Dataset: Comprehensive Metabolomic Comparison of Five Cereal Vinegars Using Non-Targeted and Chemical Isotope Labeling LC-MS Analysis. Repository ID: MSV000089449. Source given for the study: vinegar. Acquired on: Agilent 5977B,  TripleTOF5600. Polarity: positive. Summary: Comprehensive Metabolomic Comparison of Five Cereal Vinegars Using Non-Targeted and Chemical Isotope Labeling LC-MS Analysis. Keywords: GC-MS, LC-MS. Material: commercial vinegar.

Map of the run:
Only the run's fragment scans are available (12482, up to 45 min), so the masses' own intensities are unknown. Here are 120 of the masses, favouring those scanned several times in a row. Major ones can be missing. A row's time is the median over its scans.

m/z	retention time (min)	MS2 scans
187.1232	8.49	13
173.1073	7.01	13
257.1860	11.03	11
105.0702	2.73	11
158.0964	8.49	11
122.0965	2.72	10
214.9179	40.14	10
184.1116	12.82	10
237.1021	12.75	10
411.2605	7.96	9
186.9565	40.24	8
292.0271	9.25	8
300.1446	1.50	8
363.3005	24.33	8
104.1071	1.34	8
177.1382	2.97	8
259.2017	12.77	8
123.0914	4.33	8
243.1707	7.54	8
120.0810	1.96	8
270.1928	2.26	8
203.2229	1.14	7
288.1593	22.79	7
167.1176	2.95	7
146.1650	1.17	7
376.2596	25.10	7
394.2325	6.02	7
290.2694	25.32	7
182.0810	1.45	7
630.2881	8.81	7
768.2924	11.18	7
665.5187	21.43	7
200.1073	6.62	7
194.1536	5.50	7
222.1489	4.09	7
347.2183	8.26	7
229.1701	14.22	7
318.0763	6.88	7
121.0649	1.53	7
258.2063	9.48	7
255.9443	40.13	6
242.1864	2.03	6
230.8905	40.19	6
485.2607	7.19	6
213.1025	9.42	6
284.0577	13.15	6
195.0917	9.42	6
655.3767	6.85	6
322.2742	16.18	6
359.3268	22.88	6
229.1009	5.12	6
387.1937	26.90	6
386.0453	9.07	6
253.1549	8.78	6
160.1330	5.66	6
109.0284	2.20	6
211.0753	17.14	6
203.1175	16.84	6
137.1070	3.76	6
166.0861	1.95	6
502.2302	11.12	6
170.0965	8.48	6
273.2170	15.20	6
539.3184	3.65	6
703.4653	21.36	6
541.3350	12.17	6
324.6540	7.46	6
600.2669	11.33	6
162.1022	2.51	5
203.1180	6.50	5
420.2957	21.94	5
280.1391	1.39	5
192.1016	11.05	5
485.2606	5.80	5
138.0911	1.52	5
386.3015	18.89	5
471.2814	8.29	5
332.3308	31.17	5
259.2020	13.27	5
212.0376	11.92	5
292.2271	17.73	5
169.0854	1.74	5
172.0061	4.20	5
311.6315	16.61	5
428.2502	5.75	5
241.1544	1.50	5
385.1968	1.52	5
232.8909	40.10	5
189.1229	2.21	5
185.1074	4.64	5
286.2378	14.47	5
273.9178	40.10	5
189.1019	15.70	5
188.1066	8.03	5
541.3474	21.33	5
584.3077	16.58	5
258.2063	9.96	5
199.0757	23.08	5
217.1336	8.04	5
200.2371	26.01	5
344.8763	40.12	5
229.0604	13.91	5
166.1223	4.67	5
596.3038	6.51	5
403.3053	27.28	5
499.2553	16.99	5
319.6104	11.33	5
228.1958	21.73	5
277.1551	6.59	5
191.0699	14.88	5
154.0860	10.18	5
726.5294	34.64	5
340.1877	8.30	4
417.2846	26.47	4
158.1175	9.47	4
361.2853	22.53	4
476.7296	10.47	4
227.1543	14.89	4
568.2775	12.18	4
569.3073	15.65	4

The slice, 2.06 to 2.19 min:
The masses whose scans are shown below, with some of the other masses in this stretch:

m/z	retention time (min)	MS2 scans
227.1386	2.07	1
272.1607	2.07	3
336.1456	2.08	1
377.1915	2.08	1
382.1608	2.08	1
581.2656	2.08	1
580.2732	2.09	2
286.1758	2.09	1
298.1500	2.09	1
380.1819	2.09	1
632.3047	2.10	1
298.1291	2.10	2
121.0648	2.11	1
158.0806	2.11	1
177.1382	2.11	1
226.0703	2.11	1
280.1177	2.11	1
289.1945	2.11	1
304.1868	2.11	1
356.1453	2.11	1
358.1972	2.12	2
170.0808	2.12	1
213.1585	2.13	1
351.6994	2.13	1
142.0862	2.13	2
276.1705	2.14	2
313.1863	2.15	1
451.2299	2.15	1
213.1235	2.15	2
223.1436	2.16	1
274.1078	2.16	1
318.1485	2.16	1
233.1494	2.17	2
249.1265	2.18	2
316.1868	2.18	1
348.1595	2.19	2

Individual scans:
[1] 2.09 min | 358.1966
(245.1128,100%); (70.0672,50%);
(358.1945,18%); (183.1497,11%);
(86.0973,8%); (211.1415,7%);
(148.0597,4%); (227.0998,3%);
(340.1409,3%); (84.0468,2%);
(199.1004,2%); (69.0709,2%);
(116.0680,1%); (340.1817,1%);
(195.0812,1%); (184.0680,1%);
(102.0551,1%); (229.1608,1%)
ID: Tentatively Ile-Pro-Glu, CCC(C)C(N)C(=O)N1CCCC1C(=O)NC(CCC(=O)O)C(=O)O or a related isomer (C16H27N3O6, [M+H]+).
Fragment ions: 86.0973 C5H12N+ | 183.1497 C10H19N2O+ | 245.1128 C10H17N2O5+ | 358.1945 C16H28N3O6+ (precursor)
Possible structures for C16H27N3O6 [M+H]+ (probability): Ile-Pro-Glu, CCC(C)C(N)C(=O)N1CCCC1C(=O)NC(CCC(=O)O)C(=O)O: 0.13 | Leu-Pro-Glu, CC(C)CC(N)C(=O)N1CCCC1C(=O)NC(CCC(=O)O)C(=O)O: 0.10 | other: 0.77

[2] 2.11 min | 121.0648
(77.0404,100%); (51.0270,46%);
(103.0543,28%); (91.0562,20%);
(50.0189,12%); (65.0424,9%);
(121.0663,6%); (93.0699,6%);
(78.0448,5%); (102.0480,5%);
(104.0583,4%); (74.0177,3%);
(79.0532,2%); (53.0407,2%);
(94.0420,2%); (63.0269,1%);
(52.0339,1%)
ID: Ion formula C8H9O+; adduct and structure open. This ion alone may not settle the call. Much of the strong signal is not assigned to this ion.

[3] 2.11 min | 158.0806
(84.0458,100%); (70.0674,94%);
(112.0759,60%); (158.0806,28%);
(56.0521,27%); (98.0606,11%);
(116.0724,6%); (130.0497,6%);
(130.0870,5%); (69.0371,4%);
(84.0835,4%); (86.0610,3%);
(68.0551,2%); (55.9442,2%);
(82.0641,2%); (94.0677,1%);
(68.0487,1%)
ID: Ion formula C7H12NO3+; adduct and structure open.
Fragment ions: 84.0458 C4H6NO+ | 98.0606 C5H8NO+ | 112.0759 C6H10NO+ | 130.0497 C5H8NO3+ | 130.0870 C6H12NO2+ | 158.0806 C7H12NO3+ (precursor)
Possible structures for C7H11NO3 [M+H]+ (probability): 1-ethyl-5-oxopyrrolidine-2-carboxylic acid, CCN1C(=O)CCC1C(=O)O: 0.12 | other: 0.88

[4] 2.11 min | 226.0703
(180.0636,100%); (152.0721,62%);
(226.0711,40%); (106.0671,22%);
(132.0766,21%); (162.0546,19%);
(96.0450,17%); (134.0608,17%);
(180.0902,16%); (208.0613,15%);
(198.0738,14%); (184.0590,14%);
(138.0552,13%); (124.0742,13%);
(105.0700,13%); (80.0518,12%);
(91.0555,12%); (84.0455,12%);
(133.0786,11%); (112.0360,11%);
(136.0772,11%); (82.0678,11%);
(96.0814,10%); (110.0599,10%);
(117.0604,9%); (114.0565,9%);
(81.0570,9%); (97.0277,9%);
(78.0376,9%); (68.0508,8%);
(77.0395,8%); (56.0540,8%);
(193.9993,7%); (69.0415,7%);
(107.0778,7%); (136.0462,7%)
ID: Tentative composition C10H12NO5+.

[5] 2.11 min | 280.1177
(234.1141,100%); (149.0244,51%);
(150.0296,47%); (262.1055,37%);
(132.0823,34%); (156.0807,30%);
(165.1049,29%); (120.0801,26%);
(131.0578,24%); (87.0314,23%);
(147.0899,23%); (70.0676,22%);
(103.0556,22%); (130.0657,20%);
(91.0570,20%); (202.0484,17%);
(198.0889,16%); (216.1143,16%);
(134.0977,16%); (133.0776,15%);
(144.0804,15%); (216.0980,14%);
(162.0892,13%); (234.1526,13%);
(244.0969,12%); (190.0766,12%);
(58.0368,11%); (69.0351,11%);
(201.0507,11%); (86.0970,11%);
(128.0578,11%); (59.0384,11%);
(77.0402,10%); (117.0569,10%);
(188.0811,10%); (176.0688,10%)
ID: Likely formula C14H17NO5 ([M+H]+, ion C14H18NO5+).
Fragment ions: 86.0970 C5H12N+ | 103.0556 C8H7+ | 117.0569 C8H7N+• | 120.0801 C8H10N+ | 130.0657 C9H8N+ | 132.0823 C9H10N+ | 134.0977 C9H12N+ | 144.0804 C10H10N+ | 149.0244 C8H5O3+ | 156.0807 C11H10N+ | 198.0889 C10H14O4+• | 234.1141 C13H16NO3+ | 244.0969 C14H14NO3+

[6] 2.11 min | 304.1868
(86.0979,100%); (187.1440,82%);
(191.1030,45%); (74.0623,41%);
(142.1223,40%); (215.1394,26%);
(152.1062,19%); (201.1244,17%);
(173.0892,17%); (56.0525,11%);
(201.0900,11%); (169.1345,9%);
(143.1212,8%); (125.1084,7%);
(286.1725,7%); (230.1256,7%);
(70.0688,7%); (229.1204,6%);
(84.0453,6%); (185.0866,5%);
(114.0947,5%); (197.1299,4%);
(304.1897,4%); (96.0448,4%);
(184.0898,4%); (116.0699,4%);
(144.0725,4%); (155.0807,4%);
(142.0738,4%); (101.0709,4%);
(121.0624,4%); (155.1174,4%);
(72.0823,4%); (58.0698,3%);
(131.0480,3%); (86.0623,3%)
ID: Likely formula C13H25N3O5 ([M+H]+, ion C13H26N3O5+).
Fragment ions: 84.0453 C4H6NO+ | 96.0448 C5H6NO+ | 125.1084 C7H13N2+ | 142.1223 C8H16NO+ | 169.1345 C9H17N2O+ | 187.1440 C9H19N2O2+ | 191.1030 C7H15N2O4+ | 197.1299 C10H17N2O2+ | 201.1244 C9H17N2O3+ | 215.1394 C10H19N2O3+ | 229.1204 C10H17N2O4+ | 304.1897 C13H26N3O5+ (precursor)
Possible structures for C13H25N3O5 [M+H]+ (probability): Ile-Thr-Ala, CCC(C)C(N)C(=O)NC(C(=O)NC(C)C(=O)O)C(C)O: 0.45 | Leu-Thr-Ala, CC(C)CC(N)C(=O)NC(C(=O)NC(C)C(=O)O)C(C)O: 0.06 | other: 0.49

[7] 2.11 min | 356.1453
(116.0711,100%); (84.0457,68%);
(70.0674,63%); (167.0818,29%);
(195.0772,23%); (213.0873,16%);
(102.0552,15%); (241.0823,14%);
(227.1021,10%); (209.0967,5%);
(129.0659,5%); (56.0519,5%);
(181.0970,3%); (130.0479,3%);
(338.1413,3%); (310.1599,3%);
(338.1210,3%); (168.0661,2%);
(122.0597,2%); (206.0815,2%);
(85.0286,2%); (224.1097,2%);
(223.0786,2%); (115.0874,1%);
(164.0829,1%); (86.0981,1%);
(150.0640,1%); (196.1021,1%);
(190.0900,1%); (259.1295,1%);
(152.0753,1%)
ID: Likely formula C15H21N3O7 ([M+H]+, ion C15H22N3O7+).
Fragment ions: 84.0457 C4H6NO+ | 102.0552 C4H8NO2+ | 116.0711 C5H10NO2+ | 129.0659 C5H9N2O2+ | 167.0818 C8H11N2O2+ | 195.0772 C9H11N2O3+ | 213.0873 C9H13N2O4+ | 227.1021 C10H15N2O4+ | 241.0823 C10H13N2O5+
Possible structures (probability): Glu-Glu-Pro, NC(CCC(=O)O)C(=O)NC(CCC(=O)O)C(=O)N1CCCC1C(=O)O as [M+H-H2O]+: 0.18 | O=C(O)CCC(NC(=O)C1CCC(=O)N1)C(=O)N1CCCC1C(=O)O as [M+H]+ (in silico): 0.13 | other: 0.69

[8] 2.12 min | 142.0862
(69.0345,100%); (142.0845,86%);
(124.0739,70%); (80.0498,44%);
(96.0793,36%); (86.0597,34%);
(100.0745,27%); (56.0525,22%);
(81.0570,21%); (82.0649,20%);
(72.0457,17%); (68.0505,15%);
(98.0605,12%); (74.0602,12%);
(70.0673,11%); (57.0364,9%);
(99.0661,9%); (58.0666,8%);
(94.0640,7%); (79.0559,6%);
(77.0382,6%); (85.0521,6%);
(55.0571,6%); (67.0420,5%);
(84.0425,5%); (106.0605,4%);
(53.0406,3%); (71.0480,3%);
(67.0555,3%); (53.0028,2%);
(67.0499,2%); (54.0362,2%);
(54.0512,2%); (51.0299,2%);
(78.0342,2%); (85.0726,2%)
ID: Mass differences fit C2H4O2 to 82.0649. Small ions: 99.0661 C3H7N4+, 86.0597 C4H8NO+, 82.0649 C5H8N+, 80.0498 C5H6N+, 74.0602 C3H8NO+, 72.0457 C3H6NO+, 69.0345 C4H5O+, 68.0505 C4H6N+.

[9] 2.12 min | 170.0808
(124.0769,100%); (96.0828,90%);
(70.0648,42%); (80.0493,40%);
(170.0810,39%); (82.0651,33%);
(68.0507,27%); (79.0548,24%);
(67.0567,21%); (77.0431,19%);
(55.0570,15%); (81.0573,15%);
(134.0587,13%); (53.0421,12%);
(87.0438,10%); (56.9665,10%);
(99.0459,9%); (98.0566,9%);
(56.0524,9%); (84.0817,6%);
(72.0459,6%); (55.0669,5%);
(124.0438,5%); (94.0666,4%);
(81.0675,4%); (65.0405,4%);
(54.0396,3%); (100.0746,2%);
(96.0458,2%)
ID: Likely formula C8H11NO3 ([M+H]+, ion C8H12NO3+).
Fragment ions: 68.0507 C4H6N+ | 70.0648 C4H8N+ | 79.0548 C6H7+ | 80.0493 C5H6N+ | 82.0651 C5H8N+ | 84.0817 C5H10N+ | 87.0438 C4H7O2+ | 94.0666 C6H8N+ | 124.0769 C7H10NO+ | 170.0810 C8H12NO3+ (precursor)

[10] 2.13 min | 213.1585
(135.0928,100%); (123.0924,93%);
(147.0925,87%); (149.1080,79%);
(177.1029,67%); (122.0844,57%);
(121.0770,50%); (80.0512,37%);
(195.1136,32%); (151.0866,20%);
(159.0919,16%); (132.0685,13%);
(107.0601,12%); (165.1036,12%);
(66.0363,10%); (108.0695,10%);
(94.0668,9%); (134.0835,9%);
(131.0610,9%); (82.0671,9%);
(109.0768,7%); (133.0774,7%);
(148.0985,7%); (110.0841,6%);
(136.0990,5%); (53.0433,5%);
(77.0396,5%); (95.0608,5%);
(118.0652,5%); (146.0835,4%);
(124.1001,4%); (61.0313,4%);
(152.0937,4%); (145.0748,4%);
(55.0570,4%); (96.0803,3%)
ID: Likely formula C11H20N2O2 ([M+H]+, ion C11H21N2O2+).
Fragment ions: 77.0396 C6H5+ | 95.0608 C5H7N2+ | 107.0601 C6H7N2+ | 109.0768 C6H9N2+ | 118.0652 C8H8N+ | 122.0844 C7H10N2+• | 123.0924 C7H11N2+ | 133.0774 C8H9N2+ | 135.0928 C8H11N2+ | 147.0925 C9H11N2+ | 149.1080 C9H13N2+ | 151.0866 C8H11N2O+ | 165.1036 C9H13N2O+

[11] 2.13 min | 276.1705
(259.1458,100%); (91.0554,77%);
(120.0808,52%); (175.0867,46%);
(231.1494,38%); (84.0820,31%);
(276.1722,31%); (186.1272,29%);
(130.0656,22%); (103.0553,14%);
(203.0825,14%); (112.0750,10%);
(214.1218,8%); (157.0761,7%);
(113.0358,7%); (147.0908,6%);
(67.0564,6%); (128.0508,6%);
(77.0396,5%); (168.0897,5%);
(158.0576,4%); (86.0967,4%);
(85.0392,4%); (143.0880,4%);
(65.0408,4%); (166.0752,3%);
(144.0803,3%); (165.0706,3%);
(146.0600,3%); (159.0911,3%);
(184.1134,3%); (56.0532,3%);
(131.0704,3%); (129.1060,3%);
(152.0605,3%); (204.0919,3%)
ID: Ion formula C15H22N3O2+; adduct and structure open. Likely class: Carboxylic acids and derivatives.
Fragment ions: 77.0396 C6H5+ | 84.0820 C5H10N+ | 91.0554 C7H7+ | 103.0553 C8H7+ | 112.0750 C6H10NO+ | 113.0358 C4H5N2O2+ | 120.0808 C8H10N+ | 128.0508 C9H6N+ | 130.0656 C9H8N+ | 157.0761 C10H9N2+ | 175.0867 C10H11N2O+ | 186.1272 C13H16N+ | 203.0825 C11H11N2O2+ | 214.1218 C14H16NO+ | 231.1494 C14H19N2O+ | 259.1458 C15H19N2O2+ | 276.1722 C15H22N3O2+ (precursor)

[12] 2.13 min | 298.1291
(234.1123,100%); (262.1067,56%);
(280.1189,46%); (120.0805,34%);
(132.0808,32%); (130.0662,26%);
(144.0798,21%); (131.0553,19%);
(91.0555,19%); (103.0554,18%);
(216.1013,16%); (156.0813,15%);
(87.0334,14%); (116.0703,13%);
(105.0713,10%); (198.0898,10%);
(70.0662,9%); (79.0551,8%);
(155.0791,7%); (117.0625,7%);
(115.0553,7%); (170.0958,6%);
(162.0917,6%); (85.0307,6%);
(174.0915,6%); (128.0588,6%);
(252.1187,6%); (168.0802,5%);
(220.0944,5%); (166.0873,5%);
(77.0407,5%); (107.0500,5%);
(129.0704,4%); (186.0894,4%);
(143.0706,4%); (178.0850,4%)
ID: Likely formula C14H19NO6 ([M+H]+, ion C14H20NO6+). Likely class: Carboxylic acids and derivatives.
Fragment ions: 70.0662 C4H8N+ | 79.0551 C6H7+ | 91.0555 C7H7+ | 103.0554 C8H7+ | 105.0713 C8H9+ | 107.0500 C7H7O+ | 115.0553 C9H7+ | 116.0703 C5H10NO2+ | 120.0805 C8H10N+ | 129.0704 C10H9+ | 130.0662 C9H8N+ | 132.0808 C9H10N+ | 156.0813 C11H10N+ | 162.0917 C10H12NO+ | 166.0873 C9H12NO2+ | 168.0802 C12H10N+ | 170.0958 C12H12N+ | 174.0915 C11H12NO+ | 198.0898 C10H14O4+• | 216.1013 C13H14NO2+ | 234.1123 C13H16NO3+ | 262.1067 C14H16NO4+ | 280.1189 C14H18NO5+
Possible structures for C14H19NO6 [M+H]+ (probability): O=C(O)C(Cc1ccccc1)NCC1(O)OCC(O)C1O: 0.24 | O=C(O)C(Cc1ccccc1)NCC(=O)C(O)C(O)CO: 0.19 | other: 0.57

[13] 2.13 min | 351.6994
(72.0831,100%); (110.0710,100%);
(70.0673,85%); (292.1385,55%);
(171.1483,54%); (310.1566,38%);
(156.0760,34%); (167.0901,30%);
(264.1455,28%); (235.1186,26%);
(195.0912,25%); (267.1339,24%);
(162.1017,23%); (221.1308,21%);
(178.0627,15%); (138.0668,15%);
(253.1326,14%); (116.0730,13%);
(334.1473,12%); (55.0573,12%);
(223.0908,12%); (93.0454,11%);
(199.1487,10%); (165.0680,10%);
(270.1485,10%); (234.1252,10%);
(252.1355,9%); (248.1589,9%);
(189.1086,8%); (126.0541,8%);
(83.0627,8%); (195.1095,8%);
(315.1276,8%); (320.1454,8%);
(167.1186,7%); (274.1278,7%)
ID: Small ions: 110.0710 C5H8N3+.

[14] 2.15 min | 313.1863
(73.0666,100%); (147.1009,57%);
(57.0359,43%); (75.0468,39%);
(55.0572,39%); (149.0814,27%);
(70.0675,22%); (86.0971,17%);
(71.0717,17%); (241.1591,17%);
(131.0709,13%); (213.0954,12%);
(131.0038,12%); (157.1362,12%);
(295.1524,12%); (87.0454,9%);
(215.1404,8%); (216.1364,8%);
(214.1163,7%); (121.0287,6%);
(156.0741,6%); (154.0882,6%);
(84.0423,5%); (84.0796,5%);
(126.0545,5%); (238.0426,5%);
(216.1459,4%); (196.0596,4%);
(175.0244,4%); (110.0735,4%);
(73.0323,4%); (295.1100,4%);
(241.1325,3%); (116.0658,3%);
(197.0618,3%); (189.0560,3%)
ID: Small ions: 87.0454 C4H7O2+, 86.0971 C5H12N+.

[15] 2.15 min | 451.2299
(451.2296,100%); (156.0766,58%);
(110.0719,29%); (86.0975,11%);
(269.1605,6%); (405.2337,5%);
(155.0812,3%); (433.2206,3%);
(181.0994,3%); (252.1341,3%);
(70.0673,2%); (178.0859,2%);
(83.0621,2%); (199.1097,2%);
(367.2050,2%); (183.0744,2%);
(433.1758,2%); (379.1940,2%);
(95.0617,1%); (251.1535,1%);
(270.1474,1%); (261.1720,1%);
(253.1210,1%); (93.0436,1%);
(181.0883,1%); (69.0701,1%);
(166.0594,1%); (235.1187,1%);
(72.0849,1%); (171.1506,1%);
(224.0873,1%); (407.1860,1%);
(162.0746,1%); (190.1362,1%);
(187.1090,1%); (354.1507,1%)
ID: Tentative composition C20H31N6O6+. Likely class: Polypeptides.
Fragment ions: 86.0975 C5H12N+ | 110.0719 C5H8N3+ | 155.0812 C7H11N2O2+ | 156.0766 C6H10N3O2+ | 178.0859 C10H12NO2+ | 252.1341 C12H18N3O3+ | 269.1605 C12H21N4O3+ | 433.2206 C20H29N6O5+ | 451.2296 C20H31N6O6+ (precursor)

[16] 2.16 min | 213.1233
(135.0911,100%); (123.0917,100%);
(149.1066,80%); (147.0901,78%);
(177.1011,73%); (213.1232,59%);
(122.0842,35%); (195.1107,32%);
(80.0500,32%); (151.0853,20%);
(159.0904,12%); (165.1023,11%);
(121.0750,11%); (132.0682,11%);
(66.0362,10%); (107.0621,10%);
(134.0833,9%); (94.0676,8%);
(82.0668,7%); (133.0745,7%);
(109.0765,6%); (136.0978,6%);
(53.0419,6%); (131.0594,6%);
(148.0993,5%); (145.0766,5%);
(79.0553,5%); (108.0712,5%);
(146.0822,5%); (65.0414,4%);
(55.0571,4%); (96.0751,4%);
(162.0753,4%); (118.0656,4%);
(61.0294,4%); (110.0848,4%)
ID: Ion formula C10H17N2O3+; adduct and structure open. Likely class: Diazines. May be an in-source fragment.
Fragment ions: 79.0553 C6H7+ | 80.0500 C5H6N+ | 109.0765 C6H9N2+ | 118.0656 C8H8N+ | 122.0842 C7H10N2+• | 123.0917 C7H11N2+ | 132.0682 C8H8N2+• | 135.0911 C8H11N2+ | 136.0978 C5H14NO3+ | 145.0766 C9H9N2+ | 146.0822 C6H12NO3+ | 149.1066 C9H13N2+ | 165.1023 C9H13N2O+ | 213.1232 C10H17N2O3+ (precursor)

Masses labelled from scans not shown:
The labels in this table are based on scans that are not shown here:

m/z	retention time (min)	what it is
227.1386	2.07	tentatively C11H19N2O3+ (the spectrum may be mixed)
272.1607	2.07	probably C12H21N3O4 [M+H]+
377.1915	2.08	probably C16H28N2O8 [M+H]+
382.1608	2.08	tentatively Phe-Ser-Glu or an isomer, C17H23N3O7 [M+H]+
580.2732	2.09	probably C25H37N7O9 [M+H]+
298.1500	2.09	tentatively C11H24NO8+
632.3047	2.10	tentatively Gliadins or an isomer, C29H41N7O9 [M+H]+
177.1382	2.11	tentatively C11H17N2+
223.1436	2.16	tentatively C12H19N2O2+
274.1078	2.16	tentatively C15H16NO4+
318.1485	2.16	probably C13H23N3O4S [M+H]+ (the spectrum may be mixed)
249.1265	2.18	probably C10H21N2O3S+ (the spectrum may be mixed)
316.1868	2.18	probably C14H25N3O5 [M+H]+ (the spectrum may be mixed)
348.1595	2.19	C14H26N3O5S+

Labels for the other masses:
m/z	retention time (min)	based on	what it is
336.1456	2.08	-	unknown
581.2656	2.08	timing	probably [2M+K]+ of the molecule that gives 272.1607 (C12H21N3O4)
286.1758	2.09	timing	probably [M+H-H2O]+ of the molecule that gives 304.1868 (C13H25N3O5)
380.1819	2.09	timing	probably [M+Na]+ of the molecule that gives 358.1972 (tentatively Ile-Pro-Glu or an isomer)
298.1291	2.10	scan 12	probably C14H19NO6 [M+H]+
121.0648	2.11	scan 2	probably C8H9O+ (the spectrum may be mixed)
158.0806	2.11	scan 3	C7H12NO3+
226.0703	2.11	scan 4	tentatively C10H12NO5+
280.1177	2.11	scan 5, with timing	probably [M+H-H2O]+ of the molecule that gives 298.1291 (C14H19NO6)
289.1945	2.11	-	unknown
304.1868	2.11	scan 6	probably C13H25N3O5 [M+H]+
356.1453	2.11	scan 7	probably C15H21N3O7 [M+H]+
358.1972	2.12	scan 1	tentatively Ile-Pro-Glu or an isomer, C16H27N3O6 [M+H]+
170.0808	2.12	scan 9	probably C8H11NO3 [M+H]+
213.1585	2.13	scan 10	probably C11H20N2O2 [M+H]+
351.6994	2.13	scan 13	unknown
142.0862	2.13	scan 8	unknown
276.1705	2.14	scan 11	C15H22N3O2+
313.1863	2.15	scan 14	unknown
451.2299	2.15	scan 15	tentatively C20H31N6O6+
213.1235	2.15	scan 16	C10H17N2O3+
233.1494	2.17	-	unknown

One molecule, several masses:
- At 2.07 min, 2 masses probably come from one molecule, C12H21N3O4: 272.1607 [M+H]+ and 581.2656 [2M+K]+.
- At 2.10 min, 2 masses probably come from one molecule, C14H19NO6: 298.1291 [M+H]+ and 280.1177 [M+H-H2O]+.
- At 2.11 min, 2 masses probably come from one molecule, C13H25N3O5: 304.1868 [M+H]+ and 286.1758 [M+H-H2O]+.
- At 2.12 min, 2 masses probably come from one molecule, tentatively Ile-Pro-Glu or an isomer (C16H27N3O6): 358.1972 [M+H]+ and 380.1819 [M+Na]+.